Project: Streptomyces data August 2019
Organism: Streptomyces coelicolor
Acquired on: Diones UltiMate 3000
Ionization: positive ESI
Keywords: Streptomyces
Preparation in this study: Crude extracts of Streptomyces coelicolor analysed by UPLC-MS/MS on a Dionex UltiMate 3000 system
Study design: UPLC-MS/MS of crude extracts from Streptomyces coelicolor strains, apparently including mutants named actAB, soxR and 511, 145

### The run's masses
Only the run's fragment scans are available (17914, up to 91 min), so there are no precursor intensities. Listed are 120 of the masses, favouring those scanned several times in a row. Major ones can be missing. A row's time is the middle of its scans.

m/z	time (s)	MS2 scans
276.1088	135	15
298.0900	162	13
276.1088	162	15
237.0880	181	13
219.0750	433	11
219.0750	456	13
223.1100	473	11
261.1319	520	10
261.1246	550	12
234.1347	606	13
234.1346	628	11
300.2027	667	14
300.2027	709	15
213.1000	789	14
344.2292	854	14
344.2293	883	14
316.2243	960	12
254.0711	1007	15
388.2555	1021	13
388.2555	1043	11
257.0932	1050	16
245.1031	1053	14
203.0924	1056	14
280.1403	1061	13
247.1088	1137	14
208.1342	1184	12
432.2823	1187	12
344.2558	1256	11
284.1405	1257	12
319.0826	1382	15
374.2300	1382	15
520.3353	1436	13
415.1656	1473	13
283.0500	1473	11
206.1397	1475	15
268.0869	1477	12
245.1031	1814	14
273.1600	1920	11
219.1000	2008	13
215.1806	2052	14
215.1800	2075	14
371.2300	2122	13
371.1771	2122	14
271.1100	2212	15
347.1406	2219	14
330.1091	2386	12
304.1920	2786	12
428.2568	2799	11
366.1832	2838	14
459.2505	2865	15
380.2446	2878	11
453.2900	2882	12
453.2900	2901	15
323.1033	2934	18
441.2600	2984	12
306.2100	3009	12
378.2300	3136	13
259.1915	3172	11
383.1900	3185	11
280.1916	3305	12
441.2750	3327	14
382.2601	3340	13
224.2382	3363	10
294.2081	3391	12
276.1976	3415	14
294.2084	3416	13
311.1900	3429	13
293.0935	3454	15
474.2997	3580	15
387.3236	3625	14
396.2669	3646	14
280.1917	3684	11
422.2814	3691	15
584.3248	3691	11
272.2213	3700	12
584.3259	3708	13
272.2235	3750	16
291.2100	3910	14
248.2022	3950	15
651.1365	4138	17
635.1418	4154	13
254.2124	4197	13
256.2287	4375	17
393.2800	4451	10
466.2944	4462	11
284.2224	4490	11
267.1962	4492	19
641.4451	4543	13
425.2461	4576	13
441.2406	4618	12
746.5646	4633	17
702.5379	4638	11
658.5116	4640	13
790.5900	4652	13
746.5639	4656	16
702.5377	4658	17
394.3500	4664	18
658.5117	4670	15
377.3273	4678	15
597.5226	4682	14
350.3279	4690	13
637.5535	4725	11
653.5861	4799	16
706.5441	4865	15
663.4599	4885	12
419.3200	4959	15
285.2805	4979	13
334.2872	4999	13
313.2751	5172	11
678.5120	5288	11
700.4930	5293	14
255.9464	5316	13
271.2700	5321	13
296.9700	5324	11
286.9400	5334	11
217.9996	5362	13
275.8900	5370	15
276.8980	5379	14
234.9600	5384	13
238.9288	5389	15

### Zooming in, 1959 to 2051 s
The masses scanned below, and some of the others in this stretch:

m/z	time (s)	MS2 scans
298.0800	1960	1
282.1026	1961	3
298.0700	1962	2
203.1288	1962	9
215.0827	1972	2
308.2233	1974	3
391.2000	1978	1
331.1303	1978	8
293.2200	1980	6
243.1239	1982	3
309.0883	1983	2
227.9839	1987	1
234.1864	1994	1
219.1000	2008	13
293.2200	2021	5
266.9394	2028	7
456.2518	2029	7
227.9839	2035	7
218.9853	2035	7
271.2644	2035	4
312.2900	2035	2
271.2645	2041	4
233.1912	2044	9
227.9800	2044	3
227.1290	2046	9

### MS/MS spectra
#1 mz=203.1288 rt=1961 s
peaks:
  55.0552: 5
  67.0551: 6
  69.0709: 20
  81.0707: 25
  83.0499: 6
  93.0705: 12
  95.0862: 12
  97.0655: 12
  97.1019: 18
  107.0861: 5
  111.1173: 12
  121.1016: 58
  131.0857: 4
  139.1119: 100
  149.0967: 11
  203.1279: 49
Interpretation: [M+H]+, C10H18O4, O=C(O)CCCCCCCCC(=O)O, Sebacic acid [level 2].
Peak formulas, by exact mass:
m/z 55.0552 C4H7+ loss of C6H12O4
m/z 67.0551 C5H7+ loss of C5H12O4
m/z 69.0709 C5H9+ loss of C5H10O4
m/z 81.0707 C6H9+ loss of C4H10O4
m/z 83.0499 C5H7O+ loss of C5H12O3
m/z 93.0705 C7H9+
m/z 95.0862 C7H11+ loss of C3H8O4
m/z 97.0655 C6H9O+ loss of C4H10O3
m/z 97.1019 C7H13+ loss of C3H6O4
m/z 107.0861 C8H11+
m/z 111.1173 C8H15+ loss of C2H4O4
m/z 121.1016 C9H13+
m/z 131.0857 C10H11+
m/z 139.1119 C9H15O+ loss of CH2O2 + H2O
m/z 149.0967 C10H13O+ loss of 3 H2O
m/z 203.1279 precursor

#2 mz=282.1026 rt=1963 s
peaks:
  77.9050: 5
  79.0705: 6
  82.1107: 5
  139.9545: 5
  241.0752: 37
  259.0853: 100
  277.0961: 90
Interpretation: Reads as metal adduct ion. (p = 0.75)

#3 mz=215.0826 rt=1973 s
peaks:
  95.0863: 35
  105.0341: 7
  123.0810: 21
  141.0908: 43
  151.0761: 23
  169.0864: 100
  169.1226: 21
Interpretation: Low-mass fragments fit 123.0810 C8H11O+, 95.0863 C7H11+. Formula: undetermined. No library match.

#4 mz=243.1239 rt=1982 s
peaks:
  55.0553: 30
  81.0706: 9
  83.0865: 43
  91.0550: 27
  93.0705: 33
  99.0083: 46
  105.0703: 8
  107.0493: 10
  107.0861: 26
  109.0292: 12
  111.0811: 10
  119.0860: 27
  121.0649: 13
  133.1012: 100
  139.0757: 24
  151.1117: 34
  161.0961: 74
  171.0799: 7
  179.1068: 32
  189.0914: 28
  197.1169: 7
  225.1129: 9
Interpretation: Tentatively the lipid FA 12:3;O3 (C12H18O5, [M+H]+). (p = 0.54).
Peak formulas, by exact mass:
m/z 55.0553 C4H7+ loss of C8H12O5
m/z 81.0706 C6H9+ loss of C6H10O5
m/z 83.0865 C6H11+ loss of C6H8O5
m/z 91.0550 C7H7+ loss of C5H12O5
m/z 93.0705 C7H9+ loss of C5H10O5
m/z 99.0083 C4H3O3+ loss of C8H16O2
m/z 105.0703 C8H9+ loss of C4H10O5
m/z 107.0493 C7H7O+ loss of C5H12O4
m/z 107.0861 C8H11+ loss of C4H8O5
m/z 109.0292 C6H5O2+ loss of C6H14O3
m/z 111.0811 C7H11O+ loss of C5H8O4
m/z 119.0860 C9H11+ loss of C3H8O5
m/z 121.0649 C8H9O+ loss of C4H10O4
m/z 133.1012 C10H13+ loss of C2H6O5
m/z 139.0757 C8H11O2+ loss of C4H8O3
m/z 151.1117 C10H15O+ loss of C2H4O4
m/z 161.0961 C11H13O+
m/z 179.1068 C11H15O2+ loss of CH2O2 + H2O
m/z 189.0914 C12H13O2+ loss of 3 H2O
m/z 225.1129 C12H17O4+ loss of H2O

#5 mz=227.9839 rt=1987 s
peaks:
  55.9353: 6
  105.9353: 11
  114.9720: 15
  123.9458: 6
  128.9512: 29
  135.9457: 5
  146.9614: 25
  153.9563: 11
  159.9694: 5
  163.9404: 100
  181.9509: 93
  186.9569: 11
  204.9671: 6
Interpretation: Reads as inorganic or metal-containing ion. (p = 0.80)

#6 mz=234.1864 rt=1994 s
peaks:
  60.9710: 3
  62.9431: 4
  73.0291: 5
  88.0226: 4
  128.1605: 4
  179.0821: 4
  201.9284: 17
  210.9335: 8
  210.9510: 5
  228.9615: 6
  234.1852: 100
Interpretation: Best ion formula, uncertain: C15H24NO+.

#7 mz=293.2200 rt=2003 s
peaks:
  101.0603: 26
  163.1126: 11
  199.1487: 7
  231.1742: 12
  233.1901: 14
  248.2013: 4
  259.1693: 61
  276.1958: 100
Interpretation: Low-mass fragments fit 101.0603 C5H9O2+. Formula: undetermined. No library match.

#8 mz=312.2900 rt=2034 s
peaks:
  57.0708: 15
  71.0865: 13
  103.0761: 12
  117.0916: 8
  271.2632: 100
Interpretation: Best ion formula, uncertain: C19H38NO2+.

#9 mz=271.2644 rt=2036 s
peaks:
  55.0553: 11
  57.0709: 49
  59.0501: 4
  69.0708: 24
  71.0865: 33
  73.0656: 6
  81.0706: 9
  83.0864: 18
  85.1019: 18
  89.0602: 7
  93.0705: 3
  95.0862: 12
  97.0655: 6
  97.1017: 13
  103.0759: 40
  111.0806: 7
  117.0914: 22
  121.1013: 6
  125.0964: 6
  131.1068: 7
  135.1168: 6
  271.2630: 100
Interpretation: Low-mass fragments fit 117.0914 C6H13O2+, 103.0759 C5H11O2+, 97.1017 C7H13+, 89.0602 C4H9O2+, 85.1019 C6H13+, 83.0864 C6H11+, 73.0656 C4H9O+, 71.0865 C5H11+, 69.0708 C5H9+. Formula: undetermined. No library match.

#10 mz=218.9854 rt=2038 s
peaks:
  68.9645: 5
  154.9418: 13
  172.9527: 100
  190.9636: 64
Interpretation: Reads as inorganic or metal-containing ion. (p = 0.80)

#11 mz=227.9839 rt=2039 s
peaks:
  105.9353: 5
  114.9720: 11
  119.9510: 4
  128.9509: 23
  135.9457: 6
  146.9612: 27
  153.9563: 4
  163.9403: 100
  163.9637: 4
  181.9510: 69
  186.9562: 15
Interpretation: Reads as inorganic or metal-containing ion. (p = 0.80)

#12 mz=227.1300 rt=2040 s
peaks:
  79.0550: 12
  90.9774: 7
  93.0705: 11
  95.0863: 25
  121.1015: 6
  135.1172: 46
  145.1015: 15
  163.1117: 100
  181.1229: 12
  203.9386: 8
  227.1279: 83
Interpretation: Ion C12H19O4+, likely [M+H]+ of C12H18O4; structure open. (p = 0.87).
Peak formulas, by exact mass:
m/z 79.0550 C6H7+ loss of C6H12O4
m/z 93.0705 C7H9+ loss of C5H10O4
m/z 95.0863 C7H11+ loss of C5H8O4
m/z 121.1015 C9H13+ loss of C3H6O4
m/z 135.1172 C10H15+ loss of C2H4O4
m/z 145.1015 C11H13+
m/z 181.1229 C11H17O2+ loss of CH2O2
m/z 227.1279 precursor

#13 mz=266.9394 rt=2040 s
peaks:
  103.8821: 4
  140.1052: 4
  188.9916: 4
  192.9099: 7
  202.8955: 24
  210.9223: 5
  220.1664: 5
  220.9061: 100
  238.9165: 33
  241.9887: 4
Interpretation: Reads as inorganic or metal-containing ion. (p = 0.80)

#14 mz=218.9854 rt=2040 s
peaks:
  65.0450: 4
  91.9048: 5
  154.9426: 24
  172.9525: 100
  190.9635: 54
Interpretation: Reads as inorganic or metal-containing ion. (p = 0.80)

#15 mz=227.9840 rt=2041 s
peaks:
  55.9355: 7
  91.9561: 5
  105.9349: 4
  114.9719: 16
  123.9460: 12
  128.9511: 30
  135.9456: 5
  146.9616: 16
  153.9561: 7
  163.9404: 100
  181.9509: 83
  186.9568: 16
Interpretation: Reads as inorganic or metal-containing ion. (p = 0.80)

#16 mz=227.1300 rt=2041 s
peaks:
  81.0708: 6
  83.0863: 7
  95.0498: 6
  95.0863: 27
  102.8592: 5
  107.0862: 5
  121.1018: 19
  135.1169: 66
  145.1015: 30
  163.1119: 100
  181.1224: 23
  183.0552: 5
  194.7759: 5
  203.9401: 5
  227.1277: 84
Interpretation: Ion C12H19O4+, likely [M+H]+ of C12H18O4; structure open. (p = 0.87).
Peak formulas, by exact mass:
m/z 81.0708 C6H9+ loss of C6H10O4
m/z 83.0863 C6H11+ loss of C6H8O4
m/z 95.0498 C6H7O+ loss of C6H12O3
m/z 95.0863 C7H11+ loss of C5H8O4
m/z 107.0862 C8H11+ loss of C4H8O4
m/z 121.1018 C9H13+ loss of C3H6O4
m/z 135.1169 C10H15+ loss of C2H4O4
m/z 145.1015 C11H13+
m/z 163.1119 C11H15O+ loss of CH2O2 + H2O
m/z 181.1224 C11H17O2+ loss of CH2O2
m/z 227.1277 precursor

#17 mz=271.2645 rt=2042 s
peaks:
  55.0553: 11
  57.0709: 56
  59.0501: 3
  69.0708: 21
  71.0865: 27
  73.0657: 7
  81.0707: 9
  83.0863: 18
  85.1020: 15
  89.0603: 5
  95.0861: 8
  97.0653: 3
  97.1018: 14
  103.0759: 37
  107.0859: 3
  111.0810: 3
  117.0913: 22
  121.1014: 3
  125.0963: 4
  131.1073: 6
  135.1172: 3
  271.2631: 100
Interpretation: Low-mass fragments fit 131.1073 C7H15O2+, 117.0913 C6H13O2+, 103.0759 C5H11O2+, 97.1018 C7H13+, 89.0603 C4H9O2+, 85.1020 C6H13+, 83.0863 C6H11+, 73.0657 C4H9O+, 71.0865 C5H11+. Formula: undetermined. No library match.

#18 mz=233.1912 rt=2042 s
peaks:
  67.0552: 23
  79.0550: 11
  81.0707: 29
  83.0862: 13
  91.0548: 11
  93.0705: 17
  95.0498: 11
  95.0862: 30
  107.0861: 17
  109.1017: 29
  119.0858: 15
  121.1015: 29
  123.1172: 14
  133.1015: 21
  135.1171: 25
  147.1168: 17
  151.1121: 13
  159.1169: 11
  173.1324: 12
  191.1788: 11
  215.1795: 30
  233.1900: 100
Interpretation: Composition C16H25O+; not identified further. (p = 1.00).
Peak formulas, by exact mass:
m/z 67.0552 C5H7+ loss of C11H18O
m/z 79.0550 C6H7+ loss of C10H18O
m/z 81.0707 C6H9+ loss of C10H16O
m/z 83.0862 C6H11+ loss of C10H14O
m/z 91.0548 C7H7+ loss of C9H18O
m/z 93.0705 C7H9+ loss of C9H16O
m/z 95.0498 C6H7O+ loss of C10H18
m/z 95.0862 C7H11+ loss of C9H14O
m/z 107.0861 C8H11+ loss of C8H14O
m/z 109.1017 C8H13+ loss of C8H12O
m/z 119.0858 C9H11+ loss of C7H14O
m/z 121.1015 C9H13+ loss of C7H12O
m/z 123.1172 C9H15+ loss of C7H10O
m/z 133.1015 C10H13+ loss of C6H12O
m/z 135.1171 C10H15+ loss of C6H10O
m/z 147.1168 C11H15+ loss of C5H10O
m/z 151.1121 C10H15O+ loss of C6H10
m/z 159.1169 C12H15+ loss of C4H10O
m/z 233.1900 precursor

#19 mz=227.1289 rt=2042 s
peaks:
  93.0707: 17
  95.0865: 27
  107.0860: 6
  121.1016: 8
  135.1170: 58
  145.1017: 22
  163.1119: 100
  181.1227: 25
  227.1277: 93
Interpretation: Ion C12H19O4+, likely [M+H]+ of C12H18O4; structure open. (p = 0.87).
Peak formulas, by exact mass:
m/z 93.0707 C7H9+ loss of C5H10O4
m/z 95.0865 C7H11+ loss of C5H8O4
m/z 107.0860 C8H11+ loss of C4H8O4
m/z 121.1016 C9H13+ loss of C3H6O4
m/z 135.1170 C10H15+ loss of C2H4O4
m/z 145.1017 C11H13+
m/z 163.1119 C11H15O+ loss of CH2O2 + H2O
m/z 181.1227 C11H17O2+ loss of CH2O2
m/z 227.1277 precursor

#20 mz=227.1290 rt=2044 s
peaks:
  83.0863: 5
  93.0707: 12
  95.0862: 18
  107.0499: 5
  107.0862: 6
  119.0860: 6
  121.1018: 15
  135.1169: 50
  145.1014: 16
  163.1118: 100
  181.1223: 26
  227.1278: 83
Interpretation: Ion C12H19O4+, likely [M+H]+ of C12H18O4; structure open. (p = 0.89).
Peak formulas, by exact mass:
m/z 83.0863 C6H11+ loss of C6H8O4
m/z 93.0707 C7H9+ loss of C5H10O4
m/z 95.0862 C7H11+ loss of C5H8O4
m/z 107.0499 C7H7O+ loss of C5H12O3
m/z 107.0862 C8H11+ loss of C4H8O4
m/z 119.0860 C9H11+ loss of C3H8O4
m/z 121.1018 C9H13+ loss of C3H6O4
m/z 135.1169 C10H15+ loss of C2H4O4
m/z 145.1014 C11H13+
m/z 163.1118 C11H15O+ loss of CH2O2 + H2O
m/z 227.1278 precursor

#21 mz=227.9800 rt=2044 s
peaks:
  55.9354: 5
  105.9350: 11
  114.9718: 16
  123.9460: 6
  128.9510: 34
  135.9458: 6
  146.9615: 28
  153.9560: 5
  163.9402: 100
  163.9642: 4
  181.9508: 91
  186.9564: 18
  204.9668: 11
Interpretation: Reads as inorganic or metal-containing ion. (p = 0.80)

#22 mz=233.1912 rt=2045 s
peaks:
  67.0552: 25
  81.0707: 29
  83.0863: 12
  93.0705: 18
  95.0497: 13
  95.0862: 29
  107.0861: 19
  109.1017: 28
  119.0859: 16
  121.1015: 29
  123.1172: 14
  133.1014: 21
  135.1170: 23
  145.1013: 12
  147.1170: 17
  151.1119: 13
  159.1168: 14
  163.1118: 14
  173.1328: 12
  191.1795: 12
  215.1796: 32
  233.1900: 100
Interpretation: Composition C16H25O+; not identified further. (p = 1.00).
Peak formulas, by exact mass:
m/z 67.0552 C5H7+ loss of C11H18O
m/z 81.0707 C6H9+ loss of C10H16O
m/z 83.0863 C6H11+ loss of C10H14O
m/z 93.0705 C7H9+ loss of C9H16O
m/z 95.0497 C6H7O+ loss of C10H18
m/z 95.0862 C7H11+ loss of C9H14O
m/z 107.0861 C8H11+ loss of C8H14O
m/z 109.1017 C8H13+ loss of C8H12O
m/z 119.0859 C9H11+ loss of C7H14O
m/z 121.1015 C9H13+ loss of C7H12O
m/z 123.1172 C9H15+ loss of C7H10O
m/z 133.1014 C10H13+ loss of C6H12O
m/z 135.1170 C10H15+ loss of C6H10O
m/z 145.1013 C11H13+ loss of C5H12O
m/z 147.1170 C11H15+ loss of C5H10O
m/z 151.1119 C10H15O+ loss of C6H10
m/z 159.1168 C12H15+ loss of C4H10O
m/z 163.1118 C11H15O+ loss of C5H10
m/z 173.1328 C13H17+ loss of C3H8O
m/z 233.1900 precursor

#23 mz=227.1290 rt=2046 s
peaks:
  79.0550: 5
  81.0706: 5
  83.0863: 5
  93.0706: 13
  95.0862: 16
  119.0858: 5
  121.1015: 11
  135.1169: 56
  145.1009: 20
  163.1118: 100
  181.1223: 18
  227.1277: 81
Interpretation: Ion C12H19O4+, likely [M+H]+ of C12H18O4; structure open. (p = 0.89).
Peak formulas, by exact mass:
m/z 79.0550 C6H7+ loss of C6H12O4
m/z 81.0706 C6H9+ loss of C6H10O4
m/z 83.0863 C6H11+ loss of C6H8O4
m/z 93.0706 C7H9+ loss of C5H10O4
m/z 95.0862 C7H11+ loss of C5H8O4
m/z 119.0858 C9H11+ loss of C3H8O4
m/z 121.1015 C9H13+ loss of C3H6O4
m/z 135.1169 C10H15+ loss of C2H4O4
m/z 163.1118 C11H15O+ loss of CH2O2 + H2O
m/z 227.1277 precursor

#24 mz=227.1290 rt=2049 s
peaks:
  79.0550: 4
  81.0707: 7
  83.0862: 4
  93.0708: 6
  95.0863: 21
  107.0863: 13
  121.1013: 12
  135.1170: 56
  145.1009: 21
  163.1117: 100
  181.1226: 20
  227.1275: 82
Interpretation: Precursor loses CH2O2 to 181.1226, C5H8O4 to 95.0863. Low-mass fragments fit 121.1013 C9H13+, 107.0863 C8H11+, 95.0863 C7H11+, 93.0708 C7H9+, 81.0707 C6H9+. Formula: undetermined. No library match.

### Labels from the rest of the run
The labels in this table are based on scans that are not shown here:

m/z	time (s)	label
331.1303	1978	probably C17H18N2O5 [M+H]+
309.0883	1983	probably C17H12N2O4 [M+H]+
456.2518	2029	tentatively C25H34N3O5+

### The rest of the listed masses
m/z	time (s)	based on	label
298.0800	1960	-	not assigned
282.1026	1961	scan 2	probably a metal adduct ion
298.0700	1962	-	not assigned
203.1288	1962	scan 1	putatively Sebacic acid, C10H18O4 [M+H]+
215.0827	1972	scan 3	not assigned
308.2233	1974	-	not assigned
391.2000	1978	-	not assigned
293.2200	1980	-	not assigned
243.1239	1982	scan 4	tentatively FA 12:3;O3, C12H18O5 [M+H]+
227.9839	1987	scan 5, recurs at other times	probably an inorganic or metal-containing ion (perhaps background, or a peak's tail)
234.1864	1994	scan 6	tentatively C15H24NO+
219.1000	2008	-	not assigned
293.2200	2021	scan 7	not assigned
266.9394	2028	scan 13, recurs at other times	probably an inorganic or metal-containing ion (perhaps background, or a peak's tail)
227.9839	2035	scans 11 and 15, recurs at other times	probably an inorganic or metal-containing ion (perhaps background, or a peak's tail)
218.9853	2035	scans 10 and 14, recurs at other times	probably an inorganic or metal-containing ion (perhaps background, or a peak's tail)
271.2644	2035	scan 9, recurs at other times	not assigned (perhaps background, or a peak's tail)
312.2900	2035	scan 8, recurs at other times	tentatively C19H38NO2+ (perhaps background, or a peak's tail)
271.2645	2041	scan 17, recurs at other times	not assigned (perhaps background, or a peak's tail)
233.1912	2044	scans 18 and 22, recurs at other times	C16H25O+ (perhaps background, or a peak's tail)
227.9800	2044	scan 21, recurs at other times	probably an inorganic or metal-containing ion (perhaps background, or a peak's tail)
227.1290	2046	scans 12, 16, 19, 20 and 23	probably C12H18O4 [M+H]+